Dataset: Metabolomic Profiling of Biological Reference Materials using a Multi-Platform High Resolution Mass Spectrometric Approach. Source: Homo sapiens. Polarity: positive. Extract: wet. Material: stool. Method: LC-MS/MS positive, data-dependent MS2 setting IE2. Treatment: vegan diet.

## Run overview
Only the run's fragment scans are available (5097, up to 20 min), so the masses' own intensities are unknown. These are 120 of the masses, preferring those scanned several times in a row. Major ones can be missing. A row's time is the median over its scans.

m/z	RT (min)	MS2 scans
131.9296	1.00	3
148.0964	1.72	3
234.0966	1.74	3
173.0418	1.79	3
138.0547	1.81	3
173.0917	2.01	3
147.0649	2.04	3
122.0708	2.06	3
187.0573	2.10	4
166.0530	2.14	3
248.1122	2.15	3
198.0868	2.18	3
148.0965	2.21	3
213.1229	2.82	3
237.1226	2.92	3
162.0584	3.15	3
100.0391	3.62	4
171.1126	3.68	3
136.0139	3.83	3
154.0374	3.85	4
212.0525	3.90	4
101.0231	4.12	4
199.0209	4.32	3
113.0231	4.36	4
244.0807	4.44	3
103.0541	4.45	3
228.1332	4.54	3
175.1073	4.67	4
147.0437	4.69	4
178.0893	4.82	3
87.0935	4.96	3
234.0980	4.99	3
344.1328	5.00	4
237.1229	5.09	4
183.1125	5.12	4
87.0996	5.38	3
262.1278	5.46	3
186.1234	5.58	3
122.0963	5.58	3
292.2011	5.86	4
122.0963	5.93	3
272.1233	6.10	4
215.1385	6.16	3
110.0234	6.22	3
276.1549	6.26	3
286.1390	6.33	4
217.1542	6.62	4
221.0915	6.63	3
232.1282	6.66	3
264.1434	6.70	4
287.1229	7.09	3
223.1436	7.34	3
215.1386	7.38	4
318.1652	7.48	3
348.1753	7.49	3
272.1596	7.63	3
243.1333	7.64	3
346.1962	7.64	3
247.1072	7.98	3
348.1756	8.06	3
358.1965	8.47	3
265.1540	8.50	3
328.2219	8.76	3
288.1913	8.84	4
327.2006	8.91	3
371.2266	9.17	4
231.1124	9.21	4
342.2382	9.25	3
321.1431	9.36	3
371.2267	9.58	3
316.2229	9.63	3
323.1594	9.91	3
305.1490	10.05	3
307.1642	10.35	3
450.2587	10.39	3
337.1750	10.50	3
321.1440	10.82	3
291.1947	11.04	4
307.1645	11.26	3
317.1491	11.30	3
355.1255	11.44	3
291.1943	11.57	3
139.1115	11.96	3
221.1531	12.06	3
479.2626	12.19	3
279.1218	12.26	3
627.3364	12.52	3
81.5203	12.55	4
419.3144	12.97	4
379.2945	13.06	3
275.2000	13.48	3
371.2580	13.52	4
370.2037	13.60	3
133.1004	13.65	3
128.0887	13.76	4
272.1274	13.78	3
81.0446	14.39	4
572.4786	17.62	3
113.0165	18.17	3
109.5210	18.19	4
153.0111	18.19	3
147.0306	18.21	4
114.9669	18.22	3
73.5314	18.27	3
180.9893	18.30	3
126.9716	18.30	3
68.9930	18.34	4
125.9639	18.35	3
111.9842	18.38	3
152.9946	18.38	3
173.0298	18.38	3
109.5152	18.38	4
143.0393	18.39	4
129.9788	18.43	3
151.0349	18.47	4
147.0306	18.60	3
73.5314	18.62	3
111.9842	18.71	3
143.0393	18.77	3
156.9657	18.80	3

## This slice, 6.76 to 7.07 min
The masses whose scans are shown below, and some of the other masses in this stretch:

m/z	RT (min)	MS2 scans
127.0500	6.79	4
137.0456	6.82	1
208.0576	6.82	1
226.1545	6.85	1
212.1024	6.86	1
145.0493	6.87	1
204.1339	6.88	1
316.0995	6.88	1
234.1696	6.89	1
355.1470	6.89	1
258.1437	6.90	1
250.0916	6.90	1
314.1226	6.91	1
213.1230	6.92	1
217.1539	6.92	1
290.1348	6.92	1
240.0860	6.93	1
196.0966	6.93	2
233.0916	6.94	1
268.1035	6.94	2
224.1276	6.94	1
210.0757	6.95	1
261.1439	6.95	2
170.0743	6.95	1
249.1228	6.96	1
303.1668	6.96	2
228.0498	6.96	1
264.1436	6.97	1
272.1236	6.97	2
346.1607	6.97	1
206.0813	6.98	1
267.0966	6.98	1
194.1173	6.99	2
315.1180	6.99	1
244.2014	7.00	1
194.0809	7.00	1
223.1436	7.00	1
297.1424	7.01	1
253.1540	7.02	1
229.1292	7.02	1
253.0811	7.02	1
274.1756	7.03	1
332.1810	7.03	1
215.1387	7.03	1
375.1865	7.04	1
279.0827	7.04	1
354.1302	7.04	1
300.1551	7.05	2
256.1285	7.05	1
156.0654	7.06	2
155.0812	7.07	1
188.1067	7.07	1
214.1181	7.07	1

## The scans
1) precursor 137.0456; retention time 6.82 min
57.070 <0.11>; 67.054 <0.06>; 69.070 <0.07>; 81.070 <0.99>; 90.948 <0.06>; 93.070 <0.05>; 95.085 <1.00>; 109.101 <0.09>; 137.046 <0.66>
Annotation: Ion C5H5N4O+, likely [M+H]+ of C5H4N4O; structure open. Some main peaks are unassigned, so the spectrum may be mixed.

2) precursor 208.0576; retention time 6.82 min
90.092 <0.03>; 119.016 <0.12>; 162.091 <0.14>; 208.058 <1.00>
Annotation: Composition C8H11NNaO4+; not identified further. This ion alone may not settle the call.

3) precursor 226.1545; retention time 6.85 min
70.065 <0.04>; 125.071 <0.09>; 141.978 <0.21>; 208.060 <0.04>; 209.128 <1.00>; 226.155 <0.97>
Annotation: Ion C11H20N3O2+, likely [M+H]+ of C11H19N3O2; structure open.
Peaks:
  226.155 C11H20N3O2+ precursor
  209.128 C11H17N2O2+
  125.071 C6H9N2O+
  70.065 C4H8N+

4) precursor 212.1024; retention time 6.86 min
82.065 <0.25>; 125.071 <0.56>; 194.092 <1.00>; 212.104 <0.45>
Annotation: Composition C9H14N3O3+; not identified further.
Peaks:
  212.104 C9H14N3O3+ precursor
  194.092 C9H12N3O2+
  125.071 C6H9N2O+
  82.065 C5H8N+

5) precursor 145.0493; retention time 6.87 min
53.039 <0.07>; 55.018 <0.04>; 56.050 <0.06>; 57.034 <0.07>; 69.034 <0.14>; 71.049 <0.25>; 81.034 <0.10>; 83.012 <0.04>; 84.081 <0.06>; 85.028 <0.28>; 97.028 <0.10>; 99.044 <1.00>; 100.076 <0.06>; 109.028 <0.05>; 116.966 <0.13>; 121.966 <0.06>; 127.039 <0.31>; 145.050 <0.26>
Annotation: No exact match. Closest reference: Monomethyl glutaric acid, COC(=O)CCCC(=O)O ([M+H-H2O]+ 129.0546), shifted by +15.9949 (+O). That gives C6H9O4+. The formula is firmer than the structure.
Peaks:
  145.050 C6H9O4+ precursor
  127.039 C6H7O3+
  99.044 C5H7O2+
  97.028 C5H5O2+
  85.028 C4H5O2+
  81.034 C5H5O+
  71.049 C4H7O+
  69.034 C4H5O+
  57.034 C3H5O+
  55.018 C3H3O+
  53.039 C4H5+

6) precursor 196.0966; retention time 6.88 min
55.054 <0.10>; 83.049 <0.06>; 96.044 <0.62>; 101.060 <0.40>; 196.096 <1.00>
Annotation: Composition C10H14NO3+; not identified further.
Peaks:
  196.096 C10H14NO3+ precursor
  101.060 C5H9O2+
  96.044 C5H6NO+
  83.049 C5H7O+
  55.054 C4H7+
Structure candidates for C10H13NO3 [M+H]+, most likely first:
  5-(4-oxo-1-pyridinyl)pentanoic acid, O=C(O)CCCCn1ccc(=O)cc1, p=0.14
  O=C([O-])CCCC[n+]1cccc(O)c1 (in silico), p=0.03
  other, p=0.83

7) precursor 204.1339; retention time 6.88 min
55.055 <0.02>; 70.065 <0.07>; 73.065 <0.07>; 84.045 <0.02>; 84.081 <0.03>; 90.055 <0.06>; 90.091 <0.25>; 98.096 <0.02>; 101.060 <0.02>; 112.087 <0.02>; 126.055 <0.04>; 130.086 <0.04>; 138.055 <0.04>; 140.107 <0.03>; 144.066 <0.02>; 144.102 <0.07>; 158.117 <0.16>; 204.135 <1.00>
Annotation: Tentative composition C8H18N3O3+.
Peaks:
  204.135 C8H18N3O3+ precursor
  144.102 C7H14NO2+
  144.066 C6H10NO3+
  130.086 C6H12NO2+
  126.055 C6H8NO2+
  112.087 C5H10N3+
  101.060 C5H9O2+
  98.096 C6H12N+
  90.091 C4H12NO+
  90.055 C3H8NO2+
  84.081 C5H10N+
  84.045 C4H6NO+
  73.065 C4H9O+
  70.065 C4H8N+
  55.055 C4H7+

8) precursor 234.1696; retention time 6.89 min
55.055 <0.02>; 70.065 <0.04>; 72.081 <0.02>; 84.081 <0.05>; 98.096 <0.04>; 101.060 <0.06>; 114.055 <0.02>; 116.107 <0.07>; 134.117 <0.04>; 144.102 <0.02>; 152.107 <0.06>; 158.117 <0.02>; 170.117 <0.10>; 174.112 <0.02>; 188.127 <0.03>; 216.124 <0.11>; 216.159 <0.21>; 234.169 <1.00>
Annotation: Composition C11H24NO4+; not identified further. This ion alone may not settle the call.
Peaks:
  234.169 C11H24NO4+ precursor
  216.159 C11H22NO3+
  188.127 C9H18NO3+
  174.112 C8H16NO3+
  170.117 C9H16NO2+
  158.117 C8H16NO2+
  152.107 C9H14NO+
  144.102 C7H14NO2+
  134.117 C6H16NO2+
  116.107 C6H14NO+
  114.055 C5H8NO2+
  101.060 C5H9O2+
  98.096 C6H12N+
  84.081 C5H10N+
  72.081 C4H10N+
  70.065 C4H8N+
  55.055 C4H7+

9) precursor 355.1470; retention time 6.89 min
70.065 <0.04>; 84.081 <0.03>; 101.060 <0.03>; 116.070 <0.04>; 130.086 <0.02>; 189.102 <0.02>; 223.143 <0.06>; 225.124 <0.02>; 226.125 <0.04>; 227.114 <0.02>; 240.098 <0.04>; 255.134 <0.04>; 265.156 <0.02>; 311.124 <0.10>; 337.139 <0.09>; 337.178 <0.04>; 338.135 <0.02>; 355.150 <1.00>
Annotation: Low-mass fragments fit 130.086 C6H12NO2+, 116.070 C5H10NO2+, 101.060 C5H9O2+, 84.081 C5H10N+, 70.065 C4H8N+.

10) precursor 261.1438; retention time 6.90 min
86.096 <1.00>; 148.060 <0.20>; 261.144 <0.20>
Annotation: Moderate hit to Leu-Glu, CC(C)CC(N)C(=O)NC(CCC(=O)O)C(=O)O; C11H20N2O5 as [M+H]+. The formula is firmer than the structure. Ambiguous: Isoleucylglutamate (CCC(C)C(N)C(=O)NC(CCC(=O)O)C(=O)O) fits too.
Peaks:
  261.144 C11H21N2O5+ precursor
  148.060 C5H10NO4+
  86.096 C5H12N+

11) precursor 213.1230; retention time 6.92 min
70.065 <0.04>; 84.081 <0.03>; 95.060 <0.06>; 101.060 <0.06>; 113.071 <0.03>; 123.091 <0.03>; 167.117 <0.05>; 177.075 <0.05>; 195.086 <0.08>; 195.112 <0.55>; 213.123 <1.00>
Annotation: Composition C10H17N2O3+; not identified further.
Peaks:
  213.123 C10H17N2O3+ precursor
  195.112 C10H15N2O2+
  167.117 C9H15N2O+
  123.091 C7H11N2+
  113.071 C5H9N2O+
  101.060 C5H9O2+
  95.060 C5H7N2+
  84.081 C5H10N+
  70.065 C4H8N+

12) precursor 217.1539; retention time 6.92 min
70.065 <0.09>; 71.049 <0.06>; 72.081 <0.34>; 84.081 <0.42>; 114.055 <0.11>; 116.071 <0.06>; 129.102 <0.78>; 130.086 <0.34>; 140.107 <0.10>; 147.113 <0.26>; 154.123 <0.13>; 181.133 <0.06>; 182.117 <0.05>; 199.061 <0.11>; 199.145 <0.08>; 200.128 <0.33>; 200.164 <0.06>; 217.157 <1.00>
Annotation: [M+H]+ of C10H20N2O3. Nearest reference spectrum C4:0 N-Acyl Lysine, C(CCNC(=O)CCC)CC(N)C(=O)O; the fit is partial, so an isomer is as likely. The isomer Lys-C4:0 (CCCC(=O)NC(CCCCN)C(=O)O) fits about as well.
Peaks:
  200.128 C10H18NO3+
  199.145 C10H19N2O2+
  182.117 C10H16NO2+
  181.133 C10H17N2O+
  154.123 C9H16NO+
  147.113 C6H15N2O2+
  130.086 C6H12NO2+
  129.102 C6H13N2O+
  84.081 C5H10N+
  71.049 C4H7O+

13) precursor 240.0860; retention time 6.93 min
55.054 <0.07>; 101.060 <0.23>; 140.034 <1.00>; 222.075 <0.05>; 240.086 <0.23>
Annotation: Ion C11H14NO5+, likely [M+H]+ of C11H13NO5; structure open.
Peaks:
  240.086 C11H14NO5+ precursor
  222.075 C11H12NO4+
  140.034 C6H6NO3+
  101.060 C5H9O2+
  55.054 C4H7+

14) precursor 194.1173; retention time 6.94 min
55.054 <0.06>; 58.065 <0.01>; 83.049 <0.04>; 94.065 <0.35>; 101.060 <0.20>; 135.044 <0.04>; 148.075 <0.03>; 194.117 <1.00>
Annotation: Composition C11H16NO2+; not identified further.
Peaks:
  194.117 C11H16NO2+ precursor
  148.075 C9H10NO+
  135.044 C8H7O2+
  101.060 C5H9O2+
  94.065 C6H8N+
  83.049 C5H7O+
  58.065 C3H8N+
  55.054 C4H7+

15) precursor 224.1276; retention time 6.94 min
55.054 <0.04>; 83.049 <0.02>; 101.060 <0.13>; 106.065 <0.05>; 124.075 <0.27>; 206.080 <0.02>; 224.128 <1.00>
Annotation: Composition C12H18NO3+; not identified further.
Peaks:
  224.128 C12H18NO3+ precursor
  124.075 C7H10NO+
  106.065 C7H8N+
  101.060 C5H9O2+
  83.049 C5H7O+
  55.054 C4H7+

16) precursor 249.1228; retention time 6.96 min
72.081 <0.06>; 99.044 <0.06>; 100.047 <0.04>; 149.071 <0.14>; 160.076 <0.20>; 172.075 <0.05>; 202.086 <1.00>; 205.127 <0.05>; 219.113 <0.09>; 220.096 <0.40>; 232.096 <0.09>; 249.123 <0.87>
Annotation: Composition C13H17N2O3+; not identified further.
Peaks:
  249.123 C13H17N2O3+ precursor
  232.096 C13H14NO3+
  220.096 C12H14NO3+
  219.113 C12H15N2O2+
  202.086 C12H12NO2+
  172.075 C11H10NO+
  160.076 C10H10NO+
  149.071 C8H9N2O+
  99.044 C5H7O2+
  72.081 C4H10N+

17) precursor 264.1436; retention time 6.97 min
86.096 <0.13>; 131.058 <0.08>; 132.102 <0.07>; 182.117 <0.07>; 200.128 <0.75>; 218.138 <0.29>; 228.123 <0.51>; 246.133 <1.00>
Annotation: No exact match. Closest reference: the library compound, CC(C)CC(NC(C=O)C(O)C(O)C(O)CO)C(=O)O ([M+H]+ 294.1547), shifted by -30.0106 (-CH2O). Formula C11H21NO6, [M+H]+. The link is tentative.
Peaks:
  246.133 C11H20NO5+
  228.123 C11H18NO4+
  218.138 C10H20NO4+
  200.128 C10H18NO3+
  182.117 C10H16NO2+
  132.102 C6H14NO2+
  86.096 C5H12N+

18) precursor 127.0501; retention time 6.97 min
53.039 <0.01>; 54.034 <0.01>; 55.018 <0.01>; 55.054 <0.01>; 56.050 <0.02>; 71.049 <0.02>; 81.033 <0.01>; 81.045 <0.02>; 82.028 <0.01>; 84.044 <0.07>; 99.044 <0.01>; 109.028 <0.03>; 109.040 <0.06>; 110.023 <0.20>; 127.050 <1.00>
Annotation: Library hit: Thymine; C5H6N2O2; [M+H]+; Cc1cnc(O)nc1O.
Peaks:
  127.050 C5H7N2O2+ precursor
  110.023 C5H4NO2+
  109.040 C5H5N2O+
  84.044 C4H6NO+
  82.028 C4H4NO+
  81.045 C4H5N2+
  56.050 C3H6N+
  54.034 C3H4N+

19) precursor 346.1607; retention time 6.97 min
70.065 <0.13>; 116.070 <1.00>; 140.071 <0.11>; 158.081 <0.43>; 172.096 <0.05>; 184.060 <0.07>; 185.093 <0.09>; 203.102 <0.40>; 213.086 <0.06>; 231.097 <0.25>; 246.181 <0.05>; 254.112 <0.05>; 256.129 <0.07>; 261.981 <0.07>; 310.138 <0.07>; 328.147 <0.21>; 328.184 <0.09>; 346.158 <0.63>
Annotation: Ion C14H24N3O7+, likely [M+H]+ of C14H23N3O7; structure open.
Peaks:
  346.158 C14H24N3O7+ precursor
  256.129 C11H18N3O4+
  254.112 C11H16N3O4+
  246.181 C11H24N3O3+
  231.097 C9H15N2O5+
  213.086 C9H13N2O4+
  203.102 C8H15N2O4+
  185.093 C8H13N2O3+
  184.060 C8H10NO4+
  172.096 C8H14NO3+
  158.081 C7H12NO3+
  140.071 C7H10NO2+
  116.070 C5H10NO2+
  70.065 C4H8N+

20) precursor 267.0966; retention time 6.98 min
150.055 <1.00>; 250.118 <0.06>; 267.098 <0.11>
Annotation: Ion C12H15N2O5+, likely [M+H]+ of C12H14N2O5; structure open.
Peaks:
  267.098 C12H15N2O5+ precursor
  150.055 C8H8NO2+
Structure candidates for C12H14N2O5 [M+H]+, most likely first:
  O=C(O)CCC(=O)NC(Cc1ccncc1)C(=O)O (in silico), p=0.16
  other, p=0.84

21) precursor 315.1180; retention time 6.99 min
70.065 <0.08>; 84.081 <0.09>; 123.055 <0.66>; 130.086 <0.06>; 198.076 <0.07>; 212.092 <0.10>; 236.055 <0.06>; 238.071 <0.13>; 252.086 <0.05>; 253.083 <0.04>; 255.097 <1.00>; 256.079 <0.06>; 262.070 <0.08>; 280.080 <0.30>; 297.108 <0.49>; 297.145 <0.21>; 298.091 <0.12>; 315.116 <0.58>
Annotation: Tentative composition C13H19N2O7+.
Peaks:
  315.116 C13H19N2O7+ precursor
  298.091 C13H16NO7+
  297.108 C13H17N2O6+
  262.070 C13H12NO5+
  255.097 C11H15N2O5+
  252.086 C12H14NO5+
  238.071 C11H12NO5+
  236.055 C11H10NO5+
  212.092 C10H14NO4+
  198.076 C9H12NO4+
  130.086 C6H12NO2+
  123.055 C6H7N2O+
  84.081 C5H10N+
  70.065 C4H8N+

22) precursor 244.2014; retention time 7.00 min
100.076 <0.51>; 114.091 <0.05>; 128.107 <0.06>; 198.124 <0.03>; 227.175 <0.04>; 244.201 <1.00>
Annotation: Ion C12H26N3O2+, likely [M+H]+ of C12H25N3O2; structure open. Likely class: Carboxylic acids and derivatives.
Peaks:
  244.201 C12H26N3O2+ precursor
  227.175 C12H23N2O2+
  128.107 C7H14NO+
  114.091 C6H12NO+
  100.076 C5H10NO+
Structure candidates for C12H25N3O2 [M+H]+, most likely first:
  CCC(=O)NCCCCNCCCNC(C)=O (in silico), p=0.17
  CCC(=O)NCCCNCCCCNC(C)=O (in silico), p=0.04
  other, p=0.79

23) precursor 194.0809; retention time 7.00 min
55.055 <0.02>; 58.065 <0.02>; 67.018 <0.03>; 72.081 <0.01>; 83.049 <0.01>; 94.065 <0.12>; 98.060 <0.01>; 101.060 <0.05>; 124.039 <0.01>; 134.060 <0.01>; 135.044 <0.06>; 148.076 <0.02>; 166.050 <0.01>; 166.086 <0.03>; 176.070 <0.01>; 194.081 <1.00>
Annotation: Composition C10H12NO3+; not identified further.
Peaks:
  194.081 C10H12NO3+ precursor
  176.070 C10H10NO2+
  166.086 C9H12NO2+
  166.050 C8H8NO3+
  148.076 C9H10NO+
  135.044 C8H7O2+
  134.060 C8H8NO+
  124.039 C6H6NO2+
  101.060 C5H9O2+
  98.060 C5H8NO+
  94.065 C6H8N+
  83.049 C5H7O+
  67.018 C4H3O+
  58.065 C3H8N+
  55.055 C4H7+

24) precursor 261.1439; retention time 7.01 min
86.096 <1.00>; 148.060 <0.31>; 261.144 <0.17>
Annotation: Likely Leu-Glu, CC(C)CC(N)C(=O)NC(CCC(=O)O)C(=O)O or a close isomer (C11H20N2O5, [M+H]+). Likely class: Carboxylic acids and derivatives.
Peaks:
  261.144 C11H21N2O5+ precursor
  148.060 C5H10NO4+
  86.096 C5H12N+

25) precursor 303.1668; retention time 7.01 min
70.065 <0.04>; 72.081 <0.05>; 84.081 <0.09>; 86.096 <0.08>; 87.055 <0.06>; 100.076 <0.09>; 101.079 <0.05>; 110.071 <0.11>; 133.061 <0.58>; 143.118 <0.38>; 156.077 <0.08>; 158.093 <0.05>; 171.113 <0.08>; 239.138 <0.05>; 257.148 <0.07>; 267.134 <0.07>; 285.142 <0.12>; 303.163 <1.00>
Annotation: Low-mass fragments fit 171.113 C8H15N2O2+, 156.077 C6H10N3O2+, 143.118 C7H15N2O+, 110.071 C5H8N3+, 100.076 C5H10NO+, 87.055 C3H7N2O+, 86.096 C5H12N+, 84.081 C5H10N+, 72.081 C4H10N+, 70.065 C4H8N+.

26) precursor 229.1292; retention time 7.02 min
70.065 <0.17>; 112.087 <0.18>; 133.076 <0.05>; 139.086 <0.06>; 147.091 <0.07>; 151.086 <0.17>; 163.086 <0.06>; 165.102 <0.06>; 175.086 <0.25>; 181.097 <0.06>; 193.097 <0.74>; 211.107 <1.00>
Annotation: Tentative composition C9H17N4O3+. This ion alone may not settle the call.

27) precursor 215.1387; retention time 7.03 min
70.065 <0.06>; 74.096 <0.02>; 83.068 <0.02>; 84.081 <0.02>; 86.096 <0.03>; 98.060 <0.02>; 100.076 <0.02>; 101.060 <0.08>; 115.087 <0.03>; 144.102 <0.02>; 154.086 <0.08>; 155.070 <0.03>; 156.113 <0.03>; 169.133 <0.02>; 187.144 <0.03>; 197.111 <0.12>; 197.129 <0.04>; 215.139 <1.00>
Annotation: Tentative composition C10H19N2O3+. Possibly formed in the source.
Peaks:
  215.139 C10H19N2O3+ precursor
  197.129 C10H17N2O2+
  187.144 C9H19N2O2+
  169.133 C9H17N2O+
  155.070 C8H11O3+
  154.086 C8H12NO2+
  144.102 C7H14NO2+
  115.087 C5H11N2O+
  101.060 C5H9O2+
  100.076 C5H10NO+
  98.060 C5H8NO+
  86.096 C5H12N+
  84.081 C5H10N+
  74.096 C4H12N+
  70.065 C4H8N+

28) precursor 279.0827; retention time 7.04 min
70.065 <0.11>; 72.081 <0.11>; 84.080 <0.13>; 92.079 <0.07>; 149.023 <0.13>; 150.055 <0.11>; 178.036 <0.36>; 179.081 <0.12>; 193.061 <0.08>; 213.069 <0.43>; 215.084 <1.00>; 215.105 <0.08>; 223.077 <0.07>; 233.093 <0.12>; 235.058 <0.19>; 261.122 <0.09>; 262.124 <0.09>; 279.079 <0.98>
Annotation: Low-mass fragments fit 72.081 C4H10N+, 70.065 C4H8N+. Candidate ion formulas, none certain: C10H19N2O3S2+ 0.46.

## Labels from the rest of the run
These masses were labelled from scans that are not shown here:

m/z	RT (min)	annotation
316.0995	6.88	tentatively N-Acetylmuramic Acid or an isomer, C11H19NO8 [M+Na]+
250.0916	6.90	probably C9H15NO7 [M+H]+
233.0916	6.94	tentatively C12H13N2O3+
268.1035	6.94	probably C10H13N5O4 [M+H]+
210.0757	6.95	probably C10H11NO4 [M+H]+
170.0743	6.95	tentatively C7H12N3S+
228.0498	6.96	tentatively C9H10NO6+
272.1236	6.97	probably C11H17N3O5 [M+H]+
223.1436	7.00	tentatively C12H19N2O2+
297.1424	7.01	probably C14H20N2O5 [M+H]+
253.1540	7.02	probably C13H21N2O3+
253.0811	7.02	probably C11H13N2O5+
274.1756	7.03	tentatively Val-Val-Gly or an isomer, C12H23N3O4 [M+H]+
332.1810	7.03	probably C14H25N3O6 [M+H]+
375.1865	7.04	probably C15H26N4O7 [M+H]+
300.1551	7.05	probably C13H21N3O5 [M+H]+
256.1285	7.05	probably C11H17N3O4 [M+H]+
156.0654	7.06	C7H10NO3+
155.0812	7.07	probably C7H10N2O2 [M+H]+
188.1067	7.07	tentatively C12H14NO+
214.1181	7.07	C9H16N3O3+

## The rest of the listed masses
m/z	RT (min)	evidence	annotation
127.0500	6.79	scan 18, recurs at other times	putatively Thymine, C5H6N2O2 [M+H]+ (perhaps background, or a peak's tail)
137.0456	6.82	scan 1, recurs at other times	probably C5H4N4O [M+H]+ (the spectrum may be mixed) (perhaps background, or a peak's tail)
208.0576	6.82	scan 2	probably C8H11NNaO4+
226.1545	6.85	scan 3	probably C11H19N3O2 [M+H]+
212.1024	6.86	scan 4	C9H14N3O3+
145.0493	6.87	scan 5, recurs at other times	C6H9O4+ (perhaps background, or a peak's tail)
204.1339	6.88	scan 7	tentatively C8H18N3O3+
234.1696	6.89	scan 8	probably C11H24NO4+
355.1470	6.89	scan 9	unlabelled
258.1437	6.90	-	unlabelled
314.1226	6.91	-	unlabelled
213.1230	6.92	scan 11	C10H17N2O3+
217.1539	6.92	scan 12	tentatively C4:0 N-Acyl Lysine or an isomer, C10H20N2O3 [M+H]+
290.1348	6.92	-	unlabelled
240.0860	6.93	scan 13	probably C11H13NO5 [M+H]+
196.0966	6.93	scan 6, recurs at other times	C10H14NO3+ (perhaps background, or a peak's tail)
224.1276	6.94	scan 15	C12H18NO3+
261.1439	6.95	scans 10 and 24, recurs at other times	likely Leu-Glu or an isomer, C11H20N2O5 [M+H]+ (perhaps background, or a peak's tail)
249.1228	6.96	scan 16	C13H17N2O3+
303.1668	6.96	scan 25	unlabelled
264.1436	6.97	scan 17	probably C11H21NO6 [M+H]+
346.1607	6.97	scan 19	probably C14H23N3O7 [M+H]+
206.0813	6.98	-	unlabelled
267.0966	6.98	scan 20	probably C12H14N2O5 [M+H]+
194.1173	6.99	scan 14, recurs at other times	C11H16NO2+ (perhaps background, or a peak's tail)
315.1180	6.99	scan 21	tentatively C13H19N2O7+
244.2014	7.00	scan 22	probably C12H25N3O2 [M+H]+
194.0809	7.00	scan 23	C10H12NO3+
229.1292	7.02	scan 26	tentatively C9H17N4O3+
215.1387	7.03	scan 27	tentatively C10H19N2O3+
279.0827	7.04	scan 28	unlabelled
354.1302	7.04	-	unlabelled